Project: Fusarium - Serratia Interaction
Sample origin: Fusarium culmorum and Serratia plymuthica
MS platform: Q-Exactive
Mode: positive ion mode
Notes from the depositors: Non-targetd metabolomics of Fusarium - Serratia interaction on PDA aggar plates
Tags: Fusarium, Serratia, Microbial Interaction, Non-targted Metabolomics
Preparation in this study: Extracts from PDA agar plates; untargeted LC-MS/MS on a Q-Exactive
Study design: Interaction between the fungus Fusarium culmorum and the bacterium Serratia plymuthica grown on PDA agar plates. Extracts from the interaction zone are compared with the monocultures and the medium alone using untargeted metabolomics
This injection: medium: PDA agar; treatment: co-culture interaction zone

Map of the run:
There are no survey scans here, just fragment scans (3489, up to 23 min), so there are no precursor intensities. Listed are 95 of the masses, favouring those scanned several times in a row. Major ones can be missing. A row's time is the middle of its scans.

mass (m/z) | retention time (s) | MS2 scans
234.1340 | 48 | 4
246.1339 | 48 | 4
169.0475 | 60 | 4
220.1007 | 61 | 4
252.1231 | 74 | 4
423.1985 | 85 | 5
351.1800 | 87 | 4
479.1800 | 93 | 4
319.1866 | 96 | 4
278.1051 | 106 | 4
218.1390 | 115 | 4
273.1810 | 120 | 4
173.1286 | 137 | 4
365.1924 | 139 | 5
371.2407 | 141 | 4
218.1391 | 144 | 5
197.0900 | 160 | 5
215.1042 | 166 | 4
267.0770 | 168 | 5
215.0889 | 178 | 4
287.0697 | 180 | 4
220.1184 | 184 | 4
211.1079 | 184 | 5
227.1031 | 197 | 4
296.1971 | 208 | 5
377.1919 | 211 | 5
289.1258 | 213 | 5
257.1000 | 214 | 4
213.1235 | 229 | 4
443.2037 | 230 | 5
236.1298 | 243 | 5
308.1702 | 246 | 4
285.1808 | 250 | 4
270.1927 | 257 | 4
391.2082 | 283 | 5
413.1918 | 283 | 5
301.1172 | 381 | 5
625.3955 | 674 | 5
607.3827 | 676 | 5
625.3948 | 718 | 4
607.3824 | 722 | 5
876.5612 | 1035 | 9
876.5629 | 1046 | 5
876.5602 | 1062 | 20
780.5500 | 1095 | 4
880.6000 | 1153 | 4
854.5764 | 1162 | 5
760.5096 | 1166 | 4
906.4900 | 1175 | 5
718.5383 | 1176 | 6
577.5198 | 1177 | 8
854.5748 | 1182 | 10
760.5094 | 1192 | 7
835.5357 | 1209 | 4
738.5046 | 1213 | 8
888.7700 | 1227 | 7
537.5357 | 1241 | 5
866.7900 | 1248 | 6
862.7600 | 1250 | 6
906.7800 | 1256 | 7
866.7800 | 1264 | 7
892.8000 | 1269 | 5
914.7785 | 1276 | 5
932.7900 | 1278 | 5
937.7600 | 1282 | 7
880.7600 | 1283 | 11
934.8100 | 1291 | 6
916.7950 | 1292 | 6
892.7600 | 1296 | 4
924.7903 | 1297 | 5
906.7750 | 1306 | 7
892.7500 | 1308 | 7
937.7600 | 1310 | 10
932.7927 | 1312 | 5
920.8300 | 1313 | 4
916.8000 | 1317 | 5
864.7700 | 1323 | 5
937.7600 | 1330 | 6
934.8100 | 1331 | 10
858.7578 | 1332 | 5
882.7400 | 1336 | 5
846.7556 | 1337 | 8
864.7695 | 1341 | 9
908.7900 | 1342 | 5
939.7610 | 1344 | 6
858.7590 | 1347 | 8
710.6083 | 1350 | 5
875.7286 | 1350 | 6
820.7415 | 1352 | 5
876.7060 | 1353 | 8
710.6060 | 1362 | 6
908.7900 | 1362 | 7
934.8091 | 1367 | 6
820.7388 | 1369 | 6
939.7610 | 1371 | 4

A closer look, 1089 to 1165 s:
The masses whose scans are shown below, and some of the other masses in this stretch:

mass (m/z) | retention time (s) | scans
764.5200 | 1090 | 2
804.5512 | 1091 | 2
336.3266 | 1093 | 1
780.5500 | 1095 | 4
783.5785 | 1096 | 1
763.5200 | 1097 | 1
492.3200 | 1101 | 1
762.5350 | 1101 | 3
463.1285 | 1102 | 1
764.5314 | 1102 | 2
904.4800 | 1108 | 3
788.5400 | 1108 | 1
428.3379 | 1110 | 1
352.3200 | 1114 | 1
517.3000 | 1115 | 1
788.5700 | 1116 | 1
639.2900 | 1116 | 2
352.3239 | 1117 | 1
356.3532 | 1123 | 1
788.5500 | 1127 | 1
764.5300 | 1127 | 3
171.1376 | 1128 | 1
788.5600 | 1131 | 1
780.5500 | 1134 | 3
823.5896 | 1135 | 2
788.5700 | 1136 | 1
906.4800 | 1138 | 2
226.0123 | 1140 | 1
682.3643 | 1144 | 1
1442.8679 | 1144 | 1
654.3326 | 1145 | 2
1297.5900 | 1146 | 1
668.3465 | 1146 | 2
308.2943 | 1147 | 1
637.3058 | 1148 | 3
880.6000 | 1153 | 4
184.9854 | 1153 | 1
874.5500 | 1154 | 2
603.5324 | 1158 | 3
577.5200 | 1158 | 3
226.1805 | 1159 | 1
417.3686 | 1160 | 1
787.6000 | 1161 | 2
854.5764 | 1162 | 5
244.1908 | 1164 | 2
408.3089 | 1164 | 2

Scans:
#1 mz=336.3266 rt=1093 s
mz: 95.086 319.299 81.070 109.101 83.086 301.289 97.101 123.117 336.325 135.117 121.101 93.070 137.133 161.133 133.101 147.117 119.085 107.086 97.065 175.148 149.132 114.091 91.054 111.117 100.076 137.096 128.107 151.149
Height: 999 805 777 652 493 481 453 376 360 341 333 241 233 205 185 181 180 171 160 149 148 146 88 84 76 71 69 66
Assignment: Ion C22H42NO+, likely [M+H]+ of C22H41NO; structure open.
Annotated peaks: 81.070 C6H9+ | 83.086 C6H11+ | 91.054 C7H7+ | 93.070 C7H9+ | 95.086 C7H11+ | 97.065 C6H9O+ | 97.101 C7H13+ | 100.076 C5H10NO+ | 107.086 C8H11+ | 109.101 C8H13+ | 111.117 C8H15+ | 114.091 C6H12NO+ | 119.085 C9H11+ | 121.101 C9H13+ | 123.117 C9H15+ | 128.107 C7H14NO+ | 133.101 C10H13+ | 135.117 C10H15+ | 137.096 C9H13O+ | 137.133 C10H17+ | 147.117 C11H15+ | 149.132 C11H17+ | 151.149 C11H19+ | 161.133 C12H17+ | 175.148 C13H19+ | 301.289 C22H37+ | 319.299 C22H39O+ | 336.325 precursor

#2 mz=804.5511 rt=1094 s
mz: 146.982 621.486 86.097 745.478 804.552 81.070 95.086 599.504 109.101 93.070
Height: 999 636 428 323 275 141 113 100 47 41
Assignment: Composition C44H80NNaO8P+; not identified further.
Annotated peaks: 81.070 C6H9+ | 86.097 C5H12N+ | 93.070 C7H9+ | 95.086 C7H11+ | 109.101 C8H13+ | 146.982 C2H5NaO4P+ | 745.478 C41H71NaO8P+ | 804.552 precursor

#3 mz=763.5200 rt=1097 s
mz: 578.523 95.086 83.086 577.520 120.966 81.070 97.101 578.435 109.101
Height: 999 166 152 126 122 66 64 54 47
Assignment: Fragments with one fitting formula: 97.101 C7H13+, 95.086 C7H11+, 83.086 C6H11+, 81.070 C6H9+. Formula: undetermined. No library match.

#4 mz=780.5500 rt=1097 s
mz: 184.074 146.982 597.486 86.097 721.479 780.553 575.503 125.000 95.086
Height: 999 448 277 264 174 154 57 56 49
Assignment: Composition C42H80NNaO8P+; not identified further.
Annotated peaks: 86.097 C5H12N+ | 95.086 C7H11+ | 146.982 C2H5NaO4P+ | 721.479 C39H71NaO8P+ | 780.553 precursor

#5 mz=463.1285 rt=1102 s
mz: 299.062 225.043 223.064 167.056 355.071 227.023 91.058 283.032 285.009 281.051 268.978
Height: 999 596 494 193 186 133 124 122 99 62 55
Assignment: Likely siloxane background ion.

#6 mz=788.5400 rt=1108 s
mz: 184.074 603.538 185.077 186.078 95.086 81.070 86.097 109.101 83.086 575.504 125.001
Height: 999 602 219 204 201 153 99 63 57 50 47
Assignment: Fragments are those of a phosphatidylserine. Mass fits PS 36:2, C42H78NO10P, as [M+H]+.
Annotated peaks: 81.070 C6H9+ | 83.086 C6H11+ | 95.086 C7H11+ | 109.101 C8H13+ | 575.504 C37H67O4+ | 603.538 C39H71O4+

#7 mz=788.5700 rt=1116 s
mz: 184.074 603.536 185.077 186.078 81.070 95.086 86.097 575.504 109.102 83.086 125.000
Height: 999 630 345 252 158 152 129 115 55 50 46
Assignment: Fragments with one fitting formula: 109.102 C8H13+, 95.086 C7H11+, 86.097 C5H12N+, 81.070 C6H9+. Formula: undetermined. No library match.

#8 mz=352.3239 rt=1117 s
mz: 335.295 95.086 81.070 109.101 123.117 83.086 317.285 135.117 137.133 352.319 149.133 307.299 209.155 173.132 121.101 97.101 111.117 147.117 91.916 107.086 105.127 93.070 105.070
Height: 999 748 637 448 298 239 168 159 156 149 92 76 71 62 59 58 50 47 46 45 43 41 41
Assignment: A weak lead: FA 22:3, C22H38O2, [M+NH4]+.
Annotated peaks: 81.070 C6H9+ | 83.086 C6H11+ | 93.070 C7H9+ | 95.086 C7H11+ | 97.101 C7H13+ | 105.070 C8H9+ | 107.086 C8H11+ | 109.101 C8H13+ | 111.117 C8H15+ | 121.101 C9H13+ | 123.117 C9H15+ | 135.117 C10H15+ | 137.133 C10H17+ | 147.117 C11H15+ | 149.133 C11H17+ | 173.132 C13H17+ | 209.155 C13H21O2+ | 307.299 C21H39O+ | 317.285 C22H37O+ | 335.295 C22H39O2+ | 352.319 precursor

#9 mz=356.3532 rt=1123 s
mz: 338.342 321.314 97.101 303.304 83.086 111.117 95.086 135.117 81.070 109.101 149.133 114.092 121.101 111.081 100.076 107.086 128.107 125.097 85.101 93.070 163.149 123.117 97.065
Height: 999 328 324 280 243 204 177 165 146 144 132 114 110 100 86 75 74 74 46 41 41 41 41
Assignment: Composition C22H46NO2+; not identified further. Likely class: Fatty Acyls.
Annotated peaks: 81.070 C6H9+ | 83.086 C6H11+ | 85.101 C6H13+ | 93.070 C7H9+ | 95.086 C7H11+ | 97.065 C6H9O+ | 97.101 C7H13+ | 100.076 C5H10NO+ | 107.086 C8H11+ | 109.101 C8H13+ | 111.081 C7H11O+ | 111.117 C8H15+ | 114.092 C6H12NO+ | 121.101 C9H13+ | 123.117 C9H15+ | 125.097 C8H13O+ | 128.107 C7H14NO+ | 135.117 C10H15+ | 149.133 C11H17+ | 163.149 C12H19+ | 303.304 C22H39+ | 321.314 C22H41O+ | 338.342 C22H44NO+

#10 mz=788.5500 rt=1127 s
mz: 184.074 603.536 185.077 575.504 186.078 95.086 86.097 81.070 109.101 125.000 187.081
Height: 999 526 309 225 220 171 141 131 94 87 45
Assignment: Probably PS 36:2, C42H78NO10P, as [M+H]+.
Annotated peaks: 81.070 C6H9+ | 86.097 C5H12N+ | 95.086 C7H11+ | 109.101 C8H13+ | 125.000 C2H6O4P+ | 184.074 C5H15NO4P+ | 575.504 C37H67O4+ | 603.536 C39H71O4+

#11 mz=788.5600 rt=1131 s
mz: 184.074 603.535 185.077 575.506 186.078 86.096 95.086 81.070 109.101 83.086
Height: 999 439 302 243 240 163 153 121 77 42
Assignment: Lipid: PC O-38:8 (C46H78NO7P, [M+H]+).
Annotated peaks: 81.070 C6H9+ | 83.086 C6H11+ | 86.096 C5H12N+ | 95.086 C7H11+ | 109.101 C8H13+ | 184.074 C5H15NO4P+ | 575.506 C37H67O4+ | 603.535 C39H71O4+

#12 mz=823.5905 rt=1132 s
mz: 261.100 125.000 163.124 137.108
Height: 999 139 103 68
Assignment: Ion formula probably C44H85N2NaO8P+. This ion alone may not settle the call.
Annotated peaks: 137.108 C8H13N2+ | 163.124 C10H15N2+

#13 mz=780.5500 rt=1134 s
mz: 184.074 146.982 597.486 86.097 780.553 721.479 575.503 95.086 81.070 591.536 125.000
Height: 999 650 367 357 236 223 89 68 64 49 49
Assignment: Composition C42H80NNaO8P+; not identified further. Likely class: Glycerophospholipids.
Annotated peaks: 81.070 C6H9+ | 86.097 C5H12N+ | 95.086 C7H11+ | 146.982 C2H5NaO4P+ | 721.479 C39H71NaO8P+ | 780.553 precursor

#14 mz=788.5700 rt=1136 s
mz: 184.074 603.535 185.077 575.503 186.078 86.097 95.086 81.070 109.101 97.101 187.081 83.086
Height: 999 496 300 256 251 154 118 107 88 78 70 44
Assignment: Fragments with one fitting formula: 109.101 C8H13+, 97.101 C7H13+, 95.086 C7H11+, 86.097 C5H12N+, 81.070 C6H9+. Formula: undetermined. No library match.

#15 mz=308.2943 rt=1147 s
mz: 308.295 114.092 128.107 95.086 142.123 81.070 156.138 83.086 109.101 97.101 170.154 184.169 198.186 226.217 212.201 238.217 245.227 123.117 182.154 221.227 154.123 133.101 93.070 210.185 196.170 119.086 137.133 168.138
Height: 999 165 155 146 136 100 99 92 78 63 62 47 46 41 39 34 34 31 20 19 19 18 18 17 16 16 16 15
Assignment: Ion C20H38NO+, likely [M+H]+ of C20H37NO; structure open. Likely class: Fatty Acyls.
Annotated peaks: 81.070 C6H9+ | 83.086 C6H11+ | 93.070 C7H9+ | 95.086 C7H11+ | 97.101 C7H13+ | 109.101 C8H13+ | 114.092 C6H12NO+ | 119.086 C9H11+ | 123.117 C9H15+ | 128.107 C7H14NO+ | 133.101 C10H13+ | 137.133 C10H17+ | 142.123 C8H16NO+ | 154.123 C9H16NO+ | 156.138 C9H18NO+ | 168.138 C10H18NO+ | 170.154 C10H20NO+ | 182.154 C11H20NO+ | 184.169 C11H22NO+ | 196.170 C12H22NO+ | 198.186 C12H24NO+ | 210.185 C13H24NO+ | 212.201 C13H26NO+ | 221.227 C16H29+ | 226.217 C14H28NO+ | 238.217 C15H28NO+ | 245.227 C18H29+ | 308.295 precursor

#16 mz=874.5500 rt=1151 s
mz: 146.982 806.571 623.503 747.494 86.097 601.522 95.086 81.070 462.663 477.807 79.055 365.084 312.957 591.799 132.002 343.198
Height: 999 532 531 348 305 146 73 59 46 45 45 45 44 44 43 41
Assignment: Fragments with one fitting formula: 95.086 C7H11+, 86.097 C5H12N+, 81.070 C6H9+. Formula: undetermined. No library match.

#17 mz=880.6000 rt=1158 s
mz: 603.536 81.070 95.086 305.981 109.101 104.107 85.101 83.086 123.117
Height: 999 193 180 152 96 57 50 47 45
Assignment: Ion C45H87NO13P+, likely [M+NH4]+ of C45H83O13P; structure open. Likely class: Glycerophospholipids.
Annotated peaks: 81.070 C6H9+ | 83.086 C6H11+ | 85.101 C6H13+ | 95.086 C7H11+ | 109.101 C8H13+ | 123.117 C9H15+ | 603.536 C39H71O4+

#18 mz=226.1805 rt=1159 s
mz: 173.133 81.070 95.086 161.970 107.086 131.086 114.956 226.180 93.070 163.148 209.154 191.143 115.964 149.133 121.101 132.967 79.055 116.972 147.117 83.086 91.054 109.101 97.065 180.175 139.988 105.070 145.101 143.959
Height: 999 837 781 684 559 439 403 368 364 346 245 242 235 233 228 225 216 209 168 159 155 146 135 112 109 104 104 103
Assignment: Ion formula probably C13H24NO2+.
Annotated peaks: 79.055 C6H7+ | 81.070 C6H9+ | 83.086 C6H11+ | 91.054 C7H7+ | 93.070 C7H9+ | 95.086 C7H11+ | 97.065 C6H9O+ | 105.070 C8H9+ | 107.086 C8H11+ | 109.101 C8H13+ | 121.101 C9H13+ | 131.086 C10H11+ | 145.101 C11H13+ | 147.117 C11H15+ | 149.133 C11H17+ | 163.148 C12H19+ | 173.133 C13H17+ | 180.175 C12H22N+ | 191.143 C13H19O+ | 209.154 C13H21O2+ | 226.180 precursor

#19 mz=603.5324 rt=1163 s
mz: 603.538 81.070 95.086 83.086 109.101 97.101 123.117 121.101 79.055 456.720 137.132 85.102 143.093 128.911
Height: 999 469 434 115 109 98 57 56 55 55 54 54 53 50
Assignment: Ion C39H71O4+, likely [M+H-H2O]+ of C39H72O5; structure open. Likely class: Glycerolipids.
Annotated peaks: 79.055 C6H7+ | 81.070 C6H9+ | 83.086 C6H11+ | 85.102 C6H13+ | 95.086 C7H11+ | 97.101 C7H13+ | 109.101 C8H13+ | 121.101 C9H13+ | 123.117 C9H15+ | 137.132 C10H17+ | 603.538 precursor

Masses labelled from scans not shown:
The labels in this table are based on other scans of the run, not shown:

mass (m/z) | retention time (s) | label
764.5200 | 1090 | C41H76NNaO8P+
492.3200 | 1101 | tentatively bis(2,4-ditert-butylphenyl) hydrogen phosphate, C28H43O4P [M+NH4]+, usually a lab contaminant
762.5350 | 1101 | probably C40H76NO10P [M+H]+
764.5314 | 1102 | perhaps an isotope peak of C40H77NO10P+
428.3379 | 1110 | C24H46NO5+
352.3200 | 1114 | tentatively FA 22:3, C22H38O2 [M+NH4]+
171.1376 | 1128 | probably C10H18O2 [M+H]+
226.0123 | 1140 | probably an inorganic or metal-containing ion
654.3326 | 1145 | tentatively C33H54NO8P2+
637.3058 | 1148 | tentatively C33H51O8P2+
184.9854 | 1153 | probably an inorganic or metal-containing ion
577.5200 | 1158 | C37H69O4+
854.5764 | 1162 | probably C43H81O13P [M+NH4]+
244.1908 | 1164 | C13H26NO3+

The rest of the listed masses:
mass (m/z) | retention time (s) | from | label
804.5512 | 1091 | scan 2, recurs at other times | C44H80NNaO8P+ (perhaps background, or a peak's tail)
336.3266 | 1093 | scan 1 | probably C22H41NO [M+H]+
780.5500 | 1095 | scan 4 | C42H80NNaO8P+
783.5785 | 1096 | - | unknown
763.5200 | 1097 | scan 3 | unknown
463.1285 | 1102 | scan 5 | probably a siloxane background ion
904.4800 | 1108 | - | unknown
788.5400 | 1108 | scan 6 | PS 36:2, C42H78NO10P [M+H]+
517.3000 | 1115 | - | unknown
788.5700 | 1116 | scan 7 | unknown
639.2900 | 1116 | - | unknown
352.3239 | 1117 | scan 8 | tentatively FA 22:3, C22H38O2 [M+NH4]+
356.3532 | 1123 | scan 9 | C22H46NO2+
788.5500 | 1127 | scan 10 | likely PS 36:2, C42H78NO10P [M+H]+
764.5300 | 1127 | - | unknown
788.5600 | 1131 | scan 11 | PC O-38:8, C46H78NO7P [M+H]+
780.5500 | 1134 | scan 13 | C42H80NNaO8P+
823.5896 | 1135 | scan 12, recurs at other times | tentatively C44H85N2NaO8P+ (perhaps background, or a peak's tail)
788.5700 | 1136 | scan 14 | unknown
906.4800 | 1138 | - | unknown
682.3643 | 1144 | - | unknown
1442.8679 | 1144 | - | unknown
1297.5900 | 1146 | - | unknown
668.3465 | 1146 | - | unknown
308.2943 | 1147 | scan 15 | probably C20H37NO [M+H]+
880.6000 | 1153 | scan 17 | probably C45H83O13P [M+NH4]+
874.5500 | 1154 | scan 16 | unknown
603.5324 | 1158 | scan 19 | probably C39H72O5 [M+H-H2O]+
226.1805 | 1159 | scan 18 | tentatively C13H24NO2+
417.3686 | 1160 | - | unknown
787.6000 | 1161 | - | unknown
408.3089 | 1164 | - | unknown